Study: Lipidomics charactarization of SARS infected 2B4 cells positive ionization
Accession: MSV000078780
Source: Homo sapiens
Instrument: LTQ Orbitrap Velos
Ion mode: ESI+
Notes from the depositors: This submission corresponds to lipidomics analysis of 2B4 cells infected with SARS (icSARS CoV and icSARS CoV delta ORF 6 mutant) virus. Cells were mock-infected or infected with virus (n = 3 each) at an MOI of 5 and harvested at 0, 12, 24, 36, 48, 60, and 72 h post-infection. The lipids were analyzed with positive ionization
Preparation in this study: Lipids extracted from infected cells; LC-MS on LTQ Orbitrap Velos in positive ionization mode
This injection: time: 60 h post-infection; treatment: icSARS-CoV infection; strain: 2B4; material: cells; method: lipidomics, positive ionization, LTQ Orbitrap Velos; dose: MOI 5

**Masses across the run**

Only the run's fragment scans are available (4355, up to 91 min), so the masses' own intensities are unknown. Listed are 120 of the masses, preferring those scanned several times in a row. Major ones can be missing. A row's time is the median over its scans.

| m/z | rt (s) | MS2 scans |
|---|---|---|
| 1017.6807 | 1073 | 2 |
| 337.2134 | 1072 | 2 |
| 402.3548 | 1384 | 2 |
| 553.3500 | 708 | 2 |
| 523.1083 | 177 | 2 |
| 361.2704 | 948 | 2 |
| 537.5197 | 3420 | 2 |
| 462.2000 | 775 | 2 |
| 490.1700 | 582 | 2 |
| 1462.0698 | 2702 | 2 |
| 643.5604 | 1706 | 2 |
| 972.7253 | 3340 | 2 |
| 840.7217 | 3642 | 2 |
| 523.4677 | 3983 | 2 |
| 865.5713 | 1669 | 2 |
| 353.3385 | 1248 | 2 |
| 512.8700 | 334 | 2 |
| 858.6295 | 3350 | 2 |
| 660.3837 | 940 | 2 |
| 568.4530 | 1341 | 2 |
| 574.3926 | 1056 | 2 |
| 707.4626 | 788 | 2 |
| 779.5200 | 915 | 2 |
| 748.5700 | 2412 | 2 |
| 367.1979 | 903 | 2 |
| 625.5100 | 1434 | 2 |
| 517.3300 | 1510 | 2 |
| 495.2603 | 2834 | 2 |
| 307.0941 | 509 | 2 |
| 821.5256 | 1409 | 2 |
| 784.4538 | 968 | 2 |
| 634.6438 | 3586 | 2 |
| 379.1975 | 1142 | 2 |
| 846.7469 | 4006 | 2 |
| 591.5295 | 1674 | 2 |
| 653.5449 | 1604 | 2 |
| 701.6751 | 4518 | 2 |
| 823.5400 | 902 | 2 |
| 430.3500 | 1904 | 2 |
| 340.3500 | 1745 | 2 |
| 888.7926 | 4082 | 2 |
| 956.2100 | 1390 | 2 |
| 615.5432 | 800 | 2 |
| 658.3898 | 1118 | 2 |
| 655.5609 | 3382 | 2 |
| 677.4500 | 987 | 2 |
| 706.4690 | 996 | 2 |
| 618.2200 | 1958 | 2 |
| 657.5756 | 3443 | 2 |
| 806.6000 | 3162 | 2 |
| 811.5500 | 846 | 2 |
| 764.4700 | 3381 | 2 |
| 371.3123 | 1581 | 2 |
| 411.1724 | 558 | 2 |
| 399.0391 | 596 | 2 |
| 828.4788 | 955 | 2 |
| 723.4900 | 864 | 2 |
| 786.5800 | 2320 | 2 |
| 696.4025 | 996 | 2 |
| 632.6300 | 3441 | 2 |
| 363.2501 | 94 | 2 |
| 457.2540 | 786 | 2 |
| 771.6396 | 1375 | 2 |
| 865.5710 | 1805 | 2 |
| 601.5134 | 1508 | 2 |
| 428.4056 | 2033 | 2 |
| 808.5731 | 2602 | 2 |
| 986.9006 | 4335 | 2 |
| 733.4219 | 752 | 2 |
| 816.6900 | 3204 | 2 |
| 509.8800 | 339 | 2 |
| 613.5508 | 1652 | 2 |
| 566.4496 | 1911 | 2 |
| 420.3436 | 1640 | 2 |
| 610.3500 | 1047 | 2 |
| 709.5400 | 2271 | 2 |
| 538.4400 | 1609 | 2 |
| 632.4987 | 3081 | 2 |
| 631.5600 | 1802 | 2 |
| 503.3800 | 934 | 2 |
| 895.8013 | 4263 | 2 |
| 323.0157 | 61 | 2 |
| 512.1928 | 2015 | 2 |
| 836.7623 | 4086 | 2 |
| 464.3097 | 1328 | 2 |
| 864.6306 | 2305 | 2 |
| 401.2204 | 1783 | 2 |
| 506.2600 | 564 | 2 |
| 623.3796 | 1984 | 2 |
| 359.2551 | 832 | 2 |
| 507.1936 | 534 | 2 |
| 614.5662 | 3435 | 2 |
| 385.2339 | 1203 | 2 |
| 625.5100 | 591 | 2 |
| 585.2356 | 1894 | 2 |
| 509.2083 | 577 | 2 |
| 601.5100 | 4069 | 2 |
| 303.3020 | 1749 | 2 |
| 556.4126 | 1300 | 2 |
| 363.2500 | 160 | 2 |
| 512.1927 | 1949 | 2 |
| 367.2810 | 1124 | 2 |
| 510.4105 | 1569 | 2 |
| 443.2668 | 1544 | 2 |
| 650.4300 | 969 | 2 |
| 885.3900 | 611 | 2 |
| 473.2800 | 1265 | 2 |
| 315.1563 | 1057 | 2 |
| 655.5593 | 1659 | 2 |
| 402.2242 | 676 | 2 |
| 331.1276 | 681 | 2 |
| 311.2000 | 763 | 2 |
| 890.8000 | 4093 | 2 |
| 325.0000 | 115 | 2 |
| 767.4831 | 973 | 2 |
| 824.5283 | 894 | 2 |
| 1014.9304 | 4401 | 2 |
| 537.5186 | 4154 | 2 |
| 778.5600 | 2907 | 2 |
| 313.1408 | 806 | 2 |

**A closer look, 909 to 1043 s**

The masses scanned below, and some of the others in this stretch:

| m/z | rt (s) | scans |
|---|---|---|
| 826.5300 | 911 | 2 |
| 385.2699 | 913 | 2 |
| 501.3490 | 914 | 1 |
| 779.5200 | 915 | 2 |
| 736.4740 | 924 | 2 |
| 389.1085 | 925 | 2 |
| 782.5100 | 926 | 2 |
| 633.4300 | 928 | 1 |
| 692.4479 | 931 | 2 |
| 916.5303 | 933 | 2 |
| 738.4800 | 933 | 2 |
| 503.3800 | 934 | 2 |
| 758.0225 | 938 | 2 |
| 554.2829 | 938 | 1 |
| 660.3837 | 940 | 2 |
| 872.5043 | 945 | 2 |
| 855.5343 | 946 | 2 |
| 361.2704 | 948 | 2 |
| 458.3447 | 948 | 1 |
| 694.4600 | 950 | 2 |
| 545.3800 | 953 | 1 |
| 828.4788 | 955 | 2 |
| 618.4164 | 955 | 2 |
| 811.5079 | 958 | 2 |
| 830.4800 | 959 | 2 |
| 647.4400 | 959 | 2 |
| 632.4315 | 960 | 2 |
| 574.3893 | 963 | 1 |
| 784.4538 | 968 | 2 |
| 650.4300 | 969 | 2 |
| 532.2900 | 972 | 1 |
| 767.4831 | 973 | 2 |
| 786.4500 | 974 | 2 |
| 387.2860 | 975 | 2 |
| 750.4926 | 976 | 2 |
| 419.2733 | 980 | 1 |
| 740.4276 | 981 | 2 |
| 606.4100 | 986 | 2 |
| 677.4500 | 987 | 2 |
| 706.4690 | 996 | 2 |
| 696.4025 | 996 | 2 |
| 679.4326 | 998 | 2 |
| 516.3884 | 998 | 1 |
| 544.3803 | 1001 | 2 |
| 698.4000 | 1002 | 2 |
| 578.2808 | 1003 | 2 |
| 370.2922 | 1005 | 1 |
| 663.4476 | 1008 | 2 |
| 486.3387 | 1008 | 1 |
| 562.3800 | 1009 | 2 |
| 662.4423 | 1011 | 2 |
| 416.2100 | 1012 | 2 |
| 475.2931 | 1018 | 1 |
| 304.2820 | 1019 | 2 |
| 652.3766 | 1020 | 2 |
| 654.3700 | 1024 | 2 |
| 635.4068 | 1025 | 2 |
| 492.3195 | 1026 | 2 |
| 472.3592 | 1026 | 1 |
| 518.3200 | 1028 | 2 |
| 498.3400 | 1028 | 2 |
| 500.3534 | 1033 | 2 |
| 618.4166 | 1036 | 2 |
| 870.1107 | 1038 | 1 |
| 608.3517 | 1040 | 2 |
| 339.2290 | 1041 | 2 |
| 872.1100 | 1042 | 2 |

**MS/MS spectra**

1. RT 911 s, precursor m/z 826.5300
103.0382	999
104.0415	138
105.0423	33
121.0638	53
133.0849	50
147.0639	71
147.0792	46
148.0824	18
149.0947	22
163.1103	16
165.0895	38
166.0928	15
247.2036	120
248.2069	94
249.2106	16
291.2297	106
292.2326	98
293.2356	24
By mass alone: 133.0849 C6H13O3+, 121.0638 C8H9O+, 103.0382 C4H7O3+. No formula scored well. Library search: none.

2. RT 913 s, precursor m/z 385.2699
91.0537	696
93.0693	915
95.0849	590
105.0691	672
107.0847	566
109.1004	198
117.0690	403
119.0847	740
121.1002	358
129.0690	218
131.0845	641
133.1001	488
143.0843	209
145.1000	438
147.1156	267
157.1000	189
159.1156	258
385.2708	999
The ion is C25H37O3+. Estimated probability 1.00.
Peaks:
  91.0537 C7H7+
  93.0693 C7H9+
  95.0849 C7H11+
  105.0691 C8H9+
  107.0847 C8H11+
  109.1004 C8H13+
  117.0690 C9H9+
  119.0847 C9H11+
  121.1002 C9H13+
  129.0690 C10H9+
  131.0845 C10H11+
  133.1001 C10H13+
  143.0843 C11H11+
  145.1000 C11H13+
  147.1156 C11H15+
  157.1000 C12H13+
  159.1156 C12H15+
  385.2708 precursor

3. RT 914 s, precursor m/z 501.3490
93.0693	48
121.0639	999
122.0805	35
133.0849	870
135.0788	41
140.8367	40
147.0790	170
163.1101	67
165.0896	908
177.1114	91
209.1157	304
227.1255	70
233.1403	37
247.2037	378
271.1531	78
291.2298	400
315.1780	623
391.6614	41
By mass alone: 133.0849 C6H13O3+, 121.0639 C8H9O+. Commonly read as 133.0849 (polyethylene glycol unit), though other structures fit. No formula scored well. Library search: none.

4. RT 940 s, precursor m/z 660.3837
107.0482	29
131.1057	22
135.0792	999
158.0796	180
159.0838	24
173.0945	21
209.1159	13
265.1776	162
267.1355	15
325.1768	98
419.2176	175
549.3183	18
C40H54NO7+; most likely C40H50O7 as [M+NH4]+. No structure assigned. Estimated probability 0.99. Class: Benzene and substituted derivatives.
Ranked candidates for C40H50O7 [M+NH4]+:
  CCCCOCC(O)COc1ccc(C(C)(C)c2ccc(OCC(O)COc3ccc(C(C)(C)c4ccc(O)cc4)cc3)cc2)cc1 (in silico) (0.17)
  CC(C)COCC(O)COc1ccc(C(C)(C)c2ccc(OCC(O)COc3ccc(C(C)(C)c4ccc(O)cc4)cc3)cc2)cc1 (in silico) (0.03)
  none of these (0.80)
Peaks:
  135.0792 C9H11O+
  158.0796 C7H12NO3+
  265.1776 C16H25O3+
  325.1768 C21H25O3+
  419.2176 C27H31O4+

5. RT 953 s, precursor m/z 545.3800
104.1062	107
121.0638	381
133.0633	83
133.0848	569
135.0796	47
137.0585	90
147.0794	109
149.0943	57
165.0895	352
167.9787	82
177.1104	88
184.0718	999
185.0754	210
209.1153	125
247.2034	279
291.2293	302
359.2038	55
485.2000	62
By mass alone: 133.0848 C6H13O3+, 121.0638 C8H9O+, 104.1062 C5H14NO+. Commonly read as 133.0848 (polyethylene glycol unit), though other structures fit. No formula scored well. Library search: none.

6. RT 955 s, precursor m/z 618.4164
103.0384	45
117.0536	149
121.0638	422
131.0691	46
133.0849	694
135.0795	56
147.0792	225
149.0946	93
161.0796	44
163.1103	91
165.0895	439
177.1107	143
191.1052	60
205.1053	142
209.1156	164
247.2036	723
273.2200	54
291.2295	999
C32H60NO10+; most likely C32H56O10 as [M+NH4]+. No structure assigned. Estimated probability 0.92. Class: Benzene and substituted derivatives.
Ranked candidates for C32H56O10 [M+NH4]+:
  CCCCCCCCCc1ccc(OCCOCCOCCOCCOCCOCCOCCOCCC(=O)O)cc1 (0.48)
  CCCCCCCCCc1ccc(OCCOCCOCCOCCOCCOCCOCCOCC(=O)OC)cc1 (0.06)
  none of these (0.46)
Peaks:
  103.0384 C4H7O3+
  117.0536 C5H9O3+
  121.0638 C8H9O+
  131.0691 C6H11O3+
  133.0849 C6H13O3+
  135.0795 C9H11O+
  147.0792 C10H11O+
  149.0946 C10H13O+
  161.0796 C7H13O4+
  163.1103 C11H15O+
  165.0895 C10H13O2+
  177.1107 C8H17O4+
  191.1052 C12H15O2+
  205.1053 C9H17O5+
  209.1156 C12H17O3+
  247.2036 C17H27O+
  273.2200 C19H29O+
  291.2295 C19H31O2+

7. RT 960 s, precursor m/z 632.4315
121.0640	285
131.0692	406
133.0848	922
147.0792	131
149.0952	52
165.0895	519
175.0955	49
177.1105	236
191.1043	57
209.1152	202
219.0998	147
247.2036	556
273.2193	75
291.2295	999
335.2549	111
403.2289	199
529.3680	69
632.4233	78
C33H62NO10+; most likely C33H58O10 as [M+NH4]+. No structure assigned. Estimated probability 0.86.
Ranked candidates for C33H58O10 [M+NH4]+:
  CCCCCCCCCc1ccc(OCCOCCOCCOCCOCCOCCOCCOCCC(=O)OC)cc1 (0.48)
  CCCCCCCCCc1ccc(OCCOCCOCCOCCOCCOCCOCCOCCOCC=O)cc1 (0.07)
  CCCCCCCCCc1ccc(OCCOCCOCCOCCOCCOCCOCCOCCOC(C)=O)cc1 (0.04)
  none of these (0.41)
Peaks:
  121.0640 C8H9O+
  131.0692 C6H11O3+
  133.0848 C6H13O3+
  147.0792 C10H11O+
  149.0952 C10H13O+
  165.0895 C10H13O2+
  175.0955 C8H15O4+
  177.1105 C8H17O4+
  191.1043 C12H15O2+
  209.1152 C12H17O3+
  219.0998 C13H15O3+
  247.2036 C17H27O+
  273.2193 C19H29O+
  291.2295 C19H31O2+
  335.2549 C21H35O3+
  403.2289 C20H35O8+
  529.3680 C29H53O8+

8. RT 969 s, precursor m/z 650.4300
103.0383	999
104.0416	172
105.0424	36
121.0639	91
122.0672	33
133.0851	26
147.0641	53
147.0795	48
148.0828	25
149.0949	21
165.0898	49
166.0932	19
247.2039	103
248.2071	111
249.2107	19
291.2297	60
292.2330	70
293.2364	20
By mass alone: 147.0641 C6H11O4+, 121.0639 C8H9O+, 103.0383 C4H7O3+. No formula scored well. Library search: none.

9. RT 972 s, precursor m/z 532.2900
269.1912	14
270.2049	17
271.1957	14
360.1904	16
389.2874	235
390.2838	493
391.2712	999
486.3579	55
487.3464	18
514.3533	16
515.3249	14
Ion formula probably C26H45NO8P+. The selected precursor is its M+2 isotope peak.

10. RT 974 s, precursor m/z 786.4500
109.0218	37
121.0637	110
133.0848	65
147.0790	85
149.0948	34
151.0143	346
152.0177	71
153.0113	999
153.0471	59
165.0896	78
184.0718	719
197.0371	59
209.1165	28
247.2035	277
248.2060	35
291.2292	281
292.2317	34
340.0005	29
By mass alone: 133.0848 C6H13O3+, 121.0637 C8H9O+. No formula scored well. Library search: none.

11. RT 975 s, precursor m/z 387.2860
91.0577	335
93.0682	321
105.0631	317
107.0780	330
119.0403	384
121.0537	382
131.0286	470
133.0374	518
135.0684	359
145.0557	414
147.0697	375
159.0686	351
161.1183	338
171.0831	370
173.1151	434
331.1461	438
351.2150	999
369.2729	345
Ion formula probably C25H39O3+. Much of the strong signal is not assigned to this ion.

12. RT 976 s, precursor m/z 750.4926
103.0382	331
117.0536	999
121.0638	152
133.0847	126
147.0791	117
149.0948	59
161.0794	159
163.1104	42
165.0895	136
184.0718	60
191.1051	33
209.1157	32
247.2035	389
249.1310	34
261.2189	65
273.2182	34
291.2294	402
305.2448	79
[M+NH4]+ of C38H68O13, probably CCCCCCCCCc1ccc(OCCOCCOCCOCCOCCOCCOCCOCCOCCOCCOCC(=O)OC)cc1. Estimated probability 0.72. Class: Phenol ethers.
Ranked candidates for C38H68O13 [M+NH4]+:
  CCCCCCCCCc1ccc(OCCOCCOCCOCCOCCOCCOCCOCCOCCOCCOCC(=O)OC)cc1 (0.72)
  CCCCCCCCCc1ccc(OCCOCCOCCOCCOCCOCCOCCOCCOCCOCCOCCC(=O)O)cc1 (0.05)
  none of these (0.23)
Peaks:
  103.0382 C4H7O3+ (piece *COCC(=O)OC)
  117.0536 C5H9O3+ (piece *CCOCC(=O)OC)
  121.0638 C8H9O+
  133.0847 C6H13O3+
  147.0791 C10H11O+
  149.0948 C10H13O+
  161.0794 C7H13O4+ (piece *CCOCCOCC(=O)OC)
  163.1104 C11H15O+
  165.0895 C10H13O2+
  247.2035 C17H27O+ (piece *CCOc1ccc(CCCCCCCCC)cc1)
  261.2189 C18H29O+
  291.2294 C19H31O2+ (piece *CCOCCOc1ccc(CCCCCCCCC)cc1)
  305.2448 C20H33O2+

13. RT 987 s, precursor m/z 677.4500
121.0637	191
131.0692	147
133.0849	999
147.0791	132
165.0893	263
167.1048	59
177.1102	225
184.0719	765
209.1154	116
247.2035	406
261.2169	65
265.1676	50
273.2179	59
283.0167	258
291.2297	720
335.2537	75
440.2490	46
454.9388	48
By mass alone: 133.0849 C6H13O3+, 131.0692 C6H11O3+, 121.0637 C8H9O+. Commonly read as 133.0849 (polyethylene glycol unit), though other structures fit. No formula scored well. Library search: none.

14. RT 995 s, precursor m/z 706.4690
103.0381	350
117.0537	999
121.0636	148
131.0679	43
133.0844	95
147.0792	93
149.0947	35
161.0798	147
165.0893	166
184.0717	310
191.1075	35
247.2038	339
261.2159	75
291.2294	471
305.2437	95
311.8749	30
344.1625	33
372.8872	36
By mass alone: 161.0798 C7H13O4+, 121.0636 C8H9O+, 117.0537 C5H9O3+, 103.0381 C4H7O3+. No formula scored well. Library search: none.

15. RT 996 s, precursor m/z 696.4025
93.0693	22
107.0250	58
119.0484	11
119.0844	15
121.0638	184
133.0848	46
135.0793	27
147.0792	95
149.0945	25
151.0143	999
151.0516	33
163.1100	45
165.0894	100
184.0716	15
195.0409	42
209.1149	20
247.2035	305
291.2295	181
By mass alone: 121.0638 C8H9O+. Tentative formulas, best first: C33H63NO12P+ 0.34. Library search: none.

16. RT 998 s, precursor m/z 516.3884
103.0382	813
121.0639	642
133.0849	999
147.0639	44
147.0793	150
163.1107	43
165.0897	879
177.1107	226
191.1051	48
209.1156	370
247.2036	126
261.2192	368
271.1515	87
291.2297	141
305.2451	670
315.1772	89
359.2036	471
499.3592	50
C28H54NO7+; most likely C28H50O7 as [M+NH4]+. No structure assigned. Estimated probability 0.97.
Peaks:
  103.0382 C4H7O3+
  121.0639 C8H9O+
  147.0639 C6H11O4+
  147.0793 C10H11O+
  163.1107 C11H15O+
  165.0897 C10H13O2+
  191.1051 C12H15O2+
  209.1156 C12H17O3+
  247.2036 C17H27O+
  261.2192 C18H29O+
  271.1515 C14H23O5+
  315.1772 C16H27O6+
  359.2036 C18H31O7+
  499.3592 C28H51O7+ loss of NH3

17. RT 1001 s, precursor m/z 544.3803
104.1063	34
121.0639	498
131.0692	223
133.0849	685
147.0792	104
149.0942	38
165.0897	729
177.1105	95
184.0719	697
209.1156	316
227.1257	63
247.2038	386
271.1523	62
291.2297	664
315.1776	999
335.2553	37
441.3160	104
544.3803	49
By mass alone: 133.0849 C6H13O3+, 131.0692 C6H11O3+, 121.0639 C8H9O+. Commonly read as 133.0849 (polyethylene glycol unit), though other structures fit. No formula scored well. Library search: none.

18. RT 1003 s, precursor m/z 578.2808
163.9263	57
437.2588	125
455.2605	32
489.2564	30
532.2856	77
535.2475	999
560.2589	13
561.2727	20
The ion is C28H46NNaO8P+. This scan alone may not settle the call.

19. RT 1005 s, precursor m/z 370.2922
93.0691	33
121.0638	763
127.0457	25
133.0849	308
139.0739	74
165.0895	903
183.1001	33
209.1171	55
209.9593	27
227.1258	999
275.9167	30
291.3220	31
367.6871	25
C21H40NO4+; most likely C21H36O4 as [M+NH4]+. No structure assigned. Estimated probability 0.97. Class: Phenol ethers.
Ranked candidates for C21H36O4 [M+NH4]+:
  CCCCCCC(C)(C)c1ccc(OCCOCCOCCO)cc1 (0.29)
  none of these (0.71)
Peaks:
  121.0638 C8H9O+
  139.0739 C8H11O2+
  165.0895 C10H13O2+
  227.1258 C12H19O4+

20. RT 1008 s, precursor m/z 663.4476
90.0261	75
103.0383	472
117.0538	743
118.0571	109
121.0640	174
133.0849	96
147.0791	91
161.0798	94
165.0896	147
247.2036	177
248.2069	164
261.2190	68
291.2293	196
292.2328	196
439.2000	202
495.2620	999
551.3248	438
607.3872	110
Tentatively Tris(2,4-di-tert-butylphenyl)phosphate, CC(C)(C)c1ccc(OP(=O)(Oc2ccc(C(C)(C)C)cc2C(C)(C)C)Oc2ccc(C(C)(C)C)cc2C(C)(C)C)c(C(C)(C)C)c1 (C42H63O4P, [M+H]+). Estimated probability 0.55.
Ranked candidates for C42H63O4P [M+H]+:
  Tris(2,4-di-tert-butylphenyl)phosphate, CC(C)(C)c1ccc(OP(=O)(Oc2ccc(C(C)(C)C)cc2C(C)(C)C)Oc2ccc(C(C)(C)C)cc2C(C)(C)C)c(C(C)(C)C)c1 (0.55)
  tris(3,5-ditert-butylphenyl) phosphate, CC(C)(C)c1cc(OP(=O)(Oc2cc(C(C)(C)C)cc(C(C)(C)C)c2)Oc2cc(C(C)(C)C)cc(C(C)(C)C)c2)cc(C(C)(C)C)c1 (0.10)
  tris(3,4-ditert-butylphenyl) phosphate, CC(C)(C)c1ccc(OP(=O)(Oc2ccc(C(C)(C)C)c(C(C)(C)C)c2)Oc2ccc(C(C)(C)C)c(C(C)(C)C)c2)cc1C(C)(C)C (0.04)
  tris(2,5-ditert-butylphenyl) phosphate, CC(C)(C)c1ccc(C(C)(C)C)c(OP(=O)(Oc2cc(C(C)(C)C)ccc2C(C)(C)C)Oc2cc(C(C)(C)C)ccc2C(C)(C)C)c1 (0.04)
  none of these (0.27)
Peaks:
  121.0640 C8H9O+
  147.0791 C10H11O+
  247.2036 C17H27O+
  261.2190 C18H29O+
  439.2000 C26H32O4P+
  495.2620 C30H40O4P+
  551.3248 C34H48O4P+
  607.3872 C38H56O4P+ loss of C4H8

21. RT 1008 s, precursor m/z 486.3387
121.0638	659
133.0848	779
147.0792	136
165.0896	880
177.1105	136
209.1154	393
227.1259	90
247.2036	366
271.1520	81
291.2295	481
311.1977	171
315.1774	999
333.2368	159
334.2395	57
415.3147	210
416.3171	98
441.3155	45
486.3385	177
C26H48NO7+; most likely C26H44O7 as [M+NH4]+. No structure assigned. Estimated probability 0.93.
Ranked candidates for C26H44O7 [M+NH4]+:
  CCCCCCCCCc1ccc(OCCOCCOCCOCCOCCC(=O)O)cc1 (0.26)
  none of these (0.74)
Peaks:
  121.0638 C8H9O+
  147.0792 C10H11O+
  165.0896 C10H13O2+
  209.1154 C12H17O3+
  227.1259 C12H19O4+
  247.2036 C17H27O+
  271.1520 C14H23O5+
  291.2295 C19H31O2+
  315.1774 C16H27O6+
  486.3385 precursor

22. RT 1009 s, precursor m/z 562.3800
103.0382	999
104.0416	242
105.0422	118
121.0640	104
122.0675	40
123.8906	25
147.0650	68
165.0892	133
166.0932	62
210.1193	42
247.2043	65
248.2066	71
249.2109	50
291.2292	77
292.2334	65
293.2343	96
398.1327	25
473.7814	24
By mass alone: 121.0640 C8H9O+, 103.0382 C4H7O3+. No formula scored well. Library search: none.

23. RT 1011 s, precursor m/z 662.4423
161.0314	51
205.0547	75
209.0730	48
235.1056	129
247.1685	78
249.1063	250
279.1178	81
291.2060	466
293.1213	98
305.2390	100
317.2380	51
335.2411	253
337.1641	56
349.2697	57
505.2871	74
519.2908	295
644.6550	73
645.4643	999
The ion is C34H64NO11+. This scan alone may not settle the call. Much of the strong signal is not assigned to this ion.

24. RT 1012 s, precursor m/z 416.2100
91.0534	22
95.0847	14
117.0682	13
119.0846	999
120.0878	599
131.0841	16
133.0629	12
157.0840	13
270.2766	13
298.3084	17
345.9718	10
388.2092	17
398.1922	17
Ion formula probably C24H31O6+. The selected precursor is its M+1 isotope peak. Estimated probability 0.90.

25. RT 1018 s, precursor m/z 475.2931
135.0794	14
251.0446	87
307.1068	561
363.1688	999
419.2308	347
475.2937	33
C28H44O4P+; most likely C28H43O4P as [M+H]+. No structure assigned. Estimated probability 0.99. Class: Organic phosphoric acids and derivatives.
Ranked candidates for C28H43O4P [M+H]+:
  bis(2,4-ditert-butylphenyl) hydrogen phosphate, CC(C)(C)c1ccc(OP(=O)(O)Oc2ccc(C(C)(C)C)cc2C(C)(C)C)c(C(C)(C)C)c1 (0.36)
  none of these (0.64)
Peaks:
  251.0446 C12H12O4P+
  307.1068 C16H20O4P+
  363.1688 C20H28O4P+
  419.2308 C24H36O4P+ loss of C4H8
  475.2937 precursor

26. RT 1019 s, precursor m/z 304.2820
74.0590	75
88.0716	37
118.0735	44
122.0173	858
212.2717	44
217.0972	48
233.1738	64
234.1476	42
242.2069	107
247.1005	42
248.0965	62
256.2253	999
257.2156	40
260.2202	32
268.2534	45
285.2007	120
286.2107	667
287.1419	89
Ion formula probably C17H38NO3+.

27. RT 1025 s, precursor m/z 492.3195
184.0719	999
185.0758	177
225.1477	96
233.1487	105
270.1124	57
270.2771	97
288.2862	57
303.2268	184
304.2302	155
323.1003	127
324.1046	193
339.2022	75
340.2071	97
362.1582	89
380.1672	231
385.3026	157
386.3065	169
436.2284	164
The ion is C28H47NO4P+. Another ion of the same compound would help confirm this.

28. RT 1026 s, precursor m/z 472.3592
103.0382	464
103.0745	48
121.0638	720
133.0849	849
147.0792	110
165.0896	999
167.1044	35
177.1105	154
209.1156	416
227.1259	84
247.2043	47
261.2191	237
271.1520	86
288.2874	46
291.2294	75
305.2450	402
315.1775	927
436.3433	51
C26H50NO6+; most likely C26H46O6 as [M+NH4]+. No structure assigned. Estimated probability 0.92.
Ranked candidates for C26H46O6 [M+NH4]+:
  CCCCCCCCCCc1ccc(OCCOCCOCCOCCOCCO)cc1 (in silico) (0.15)
  none of these (0.85)
Peaks:
  103.0382 C4H7O3+
  103.0745 C5H11O2+
  121.0638 C8H9O+
  147.0792 C10H11O+
  165.0896 C10H13O2+
  209.1156 C12H17O3+
  227.1259 C12H19O4+
  247.2043 C17H27O+
  271.1520 C14H23O5+
  288.2874 C17H38NO2+
  315.1775 C16H27O6+

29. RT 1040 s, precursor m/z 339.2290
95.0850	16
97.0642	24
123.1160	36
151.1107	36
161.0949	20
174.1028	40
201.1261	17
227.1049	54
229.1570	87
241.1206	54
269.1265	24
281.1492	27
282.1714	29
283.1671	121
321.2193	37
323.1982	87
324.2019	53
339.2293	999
The ion is C23H31O2+. Estimated probability 0.97.
Peaks:
  95.0850 C7H11+
  97.0642 C6H9O+
  123.1160 C9H15+
  151.1107 C10H15O+
  161.0949 C11H13O+
  174.1028 C12H14O+•
  201.1261 C14H17O+
  227.1049 C15H15O2+
  229.1570 C16H21O+
  241.1206 C16H17O2+ loss of C7H14
  283.1671 C19H23O2+ loss of C4H8
  321.2193 C23H29O+ loss of H2O
  323.1982 C22H27O2+ loss of CH4
  339.2293 precursor

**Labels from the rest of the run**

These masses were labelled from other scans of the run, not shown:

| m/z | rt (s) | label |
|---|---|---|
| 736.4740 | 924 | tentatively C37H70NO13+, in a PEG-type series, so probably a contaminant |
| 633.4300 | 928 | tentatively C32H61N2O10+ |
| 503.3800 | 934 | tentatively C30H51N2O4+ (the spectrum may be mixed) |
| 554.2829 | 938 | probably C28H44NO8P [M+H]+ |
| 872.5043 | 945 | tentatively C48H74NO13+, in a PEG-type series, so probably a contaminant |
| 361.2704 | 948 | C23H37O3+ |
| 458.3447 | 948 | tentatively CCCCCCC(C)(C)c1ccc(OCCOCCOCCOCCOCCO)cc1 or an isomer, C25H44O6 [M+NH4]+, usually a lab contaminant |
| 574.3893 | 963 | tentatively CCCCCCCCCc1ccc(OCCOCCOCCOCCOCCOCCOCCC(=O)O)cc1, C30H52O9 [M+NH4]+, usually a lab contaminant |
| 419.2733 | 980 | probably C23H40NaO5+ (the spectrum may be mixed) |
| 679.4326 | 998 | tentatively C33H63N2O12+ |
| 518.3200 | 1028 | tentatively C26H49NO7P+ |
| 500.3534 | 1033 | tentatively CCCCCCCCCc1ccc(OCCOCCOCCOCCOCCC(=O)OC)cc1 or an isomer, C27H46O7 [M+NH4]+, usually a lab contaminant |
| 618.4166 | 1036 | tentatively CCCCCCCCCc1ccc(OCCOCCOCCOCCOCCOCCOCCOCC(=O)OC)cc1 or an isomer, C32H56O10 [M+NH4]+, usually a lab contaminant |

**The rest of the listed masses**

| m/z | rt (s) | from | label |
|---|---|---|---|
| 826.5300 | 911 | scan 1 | not assigned |
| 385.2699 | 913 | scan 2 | C25H37O3+ |
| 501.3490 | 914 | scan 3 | not assigned |
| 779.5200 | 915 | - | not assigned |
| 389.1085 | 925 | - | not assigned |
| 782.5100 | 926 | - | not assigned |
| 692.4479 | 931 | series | likely a PEG-type polymer or detergent, in a series 44.026 Da apart in neutral mass |
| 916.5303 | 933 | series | likely a PEG-type polymer or detergent, in a series 44.026 Da apart in neutral mass |
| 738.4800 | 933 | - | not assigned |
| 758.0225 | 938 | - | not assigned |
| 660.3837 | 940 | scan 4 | probably C40H50O7 [M+NH4]+ |
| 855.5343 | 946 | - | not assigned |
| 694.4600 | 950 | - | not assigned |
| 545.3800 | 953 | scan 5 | not assigned |
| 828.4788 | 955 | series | likely a PEG-type polymer or detergent, in a series 44.026 Da apart in neutral mass |
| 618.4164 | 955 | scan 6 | probably C32H56O10 [M+NH4]+, in a PEG-type series, so probably a contaminant |
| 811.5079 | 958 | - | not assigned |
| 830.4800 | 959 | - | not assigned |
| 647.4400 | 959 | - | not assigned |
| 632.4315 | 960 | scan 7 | probably C33H58O10 [M+NH4]+ |
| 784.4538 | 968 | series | likely a PEG-type polymer or detergent, in a series 44.026 Da apart in neutral mass |
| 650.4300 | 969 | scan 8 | not assigned |
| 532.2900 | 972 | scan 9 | perhaps an isotope peak of C26H45NO8P+ |
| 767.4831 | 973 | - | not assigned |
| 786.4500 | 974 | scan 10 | not assigned |
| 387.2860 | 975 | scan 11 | tentatively C25H39O3+ (the spectrum may be mixed) |
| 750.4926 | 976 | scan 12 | likely CCCCCCCCCc1ccc(OCCOCCOCCOCCOCCOCCOCCOCCOCCOCCOCC(=O)OC)cc1, C38H68O13 [M+NH4]+, usually a lab contaminant |
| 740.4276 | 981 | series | likely a PEG-type polymer or detergent, in a series 44.026 Da apart in neutral mass |
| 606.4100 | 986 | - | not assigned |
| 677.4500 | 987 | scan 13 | not assigned |
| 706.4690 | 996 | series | likely a PEG-type polymer or detergent, in a series 44.026 Da apart in neutral mass |
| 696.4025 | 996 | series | likely a PEG-type polymer or detergent, in a series 44.026 Da apart in neutral mass |
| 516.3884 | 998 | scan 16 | probably C28H50O7 [M+NH4]+ |
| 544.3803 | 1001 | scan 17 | not assigned |
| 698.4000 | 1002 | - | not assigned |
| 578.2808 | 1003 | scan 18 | probably C28H46NNaO8P+ |
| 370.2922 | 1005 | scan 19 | probably C21H36O4 [M+NH4]+ |
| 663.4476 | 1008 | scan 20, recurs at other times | tentatively Tris(2,4-di-tert-butylphenyl)phosphate, C42H63O4P [M+H]+, usually a lab contaminant (perhaps background, or a peak's tail) |
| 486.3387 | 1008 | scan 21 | probably C26H44O7 [M+NH4]+ |
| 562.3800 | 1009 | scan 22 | not assigned |
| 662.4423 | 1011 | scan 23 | probably C34H64NO11+ (the spectrum may be mixed), in a PEG-type series, so probably a contaminant |
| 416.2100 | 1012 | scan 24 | perhaps an isotope peak of C24H31O6+ |
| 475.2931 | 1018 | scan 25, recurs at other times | probably C28H43O4P [M+H]+ (perhaps background, or a peak's tail) |
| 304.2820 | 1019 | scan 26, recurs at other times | tentatively C17H38NO3+ (perhaps background, or a peak's tail) |
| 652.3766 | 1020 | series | likely a PEG-type polymer or detergent, in a series 44.026 Da apart in neutral mass |
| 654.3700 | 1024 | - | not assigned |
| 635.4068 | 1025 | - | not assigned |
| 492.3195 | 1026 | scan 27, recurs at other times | probably C28H47NO4P+ (perhaps background, or a peak's tail) |
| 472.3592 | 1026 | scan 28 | probably C26H46O6 [M+NH4]+ |
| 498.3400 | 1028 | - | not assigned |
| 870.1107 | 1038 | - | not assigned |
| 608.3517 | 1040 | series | likely a PEG-type polymer or detergent, in a series 44.026 Da apart in neutral mass |
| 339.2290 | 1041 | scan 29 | C23H31O2+ |
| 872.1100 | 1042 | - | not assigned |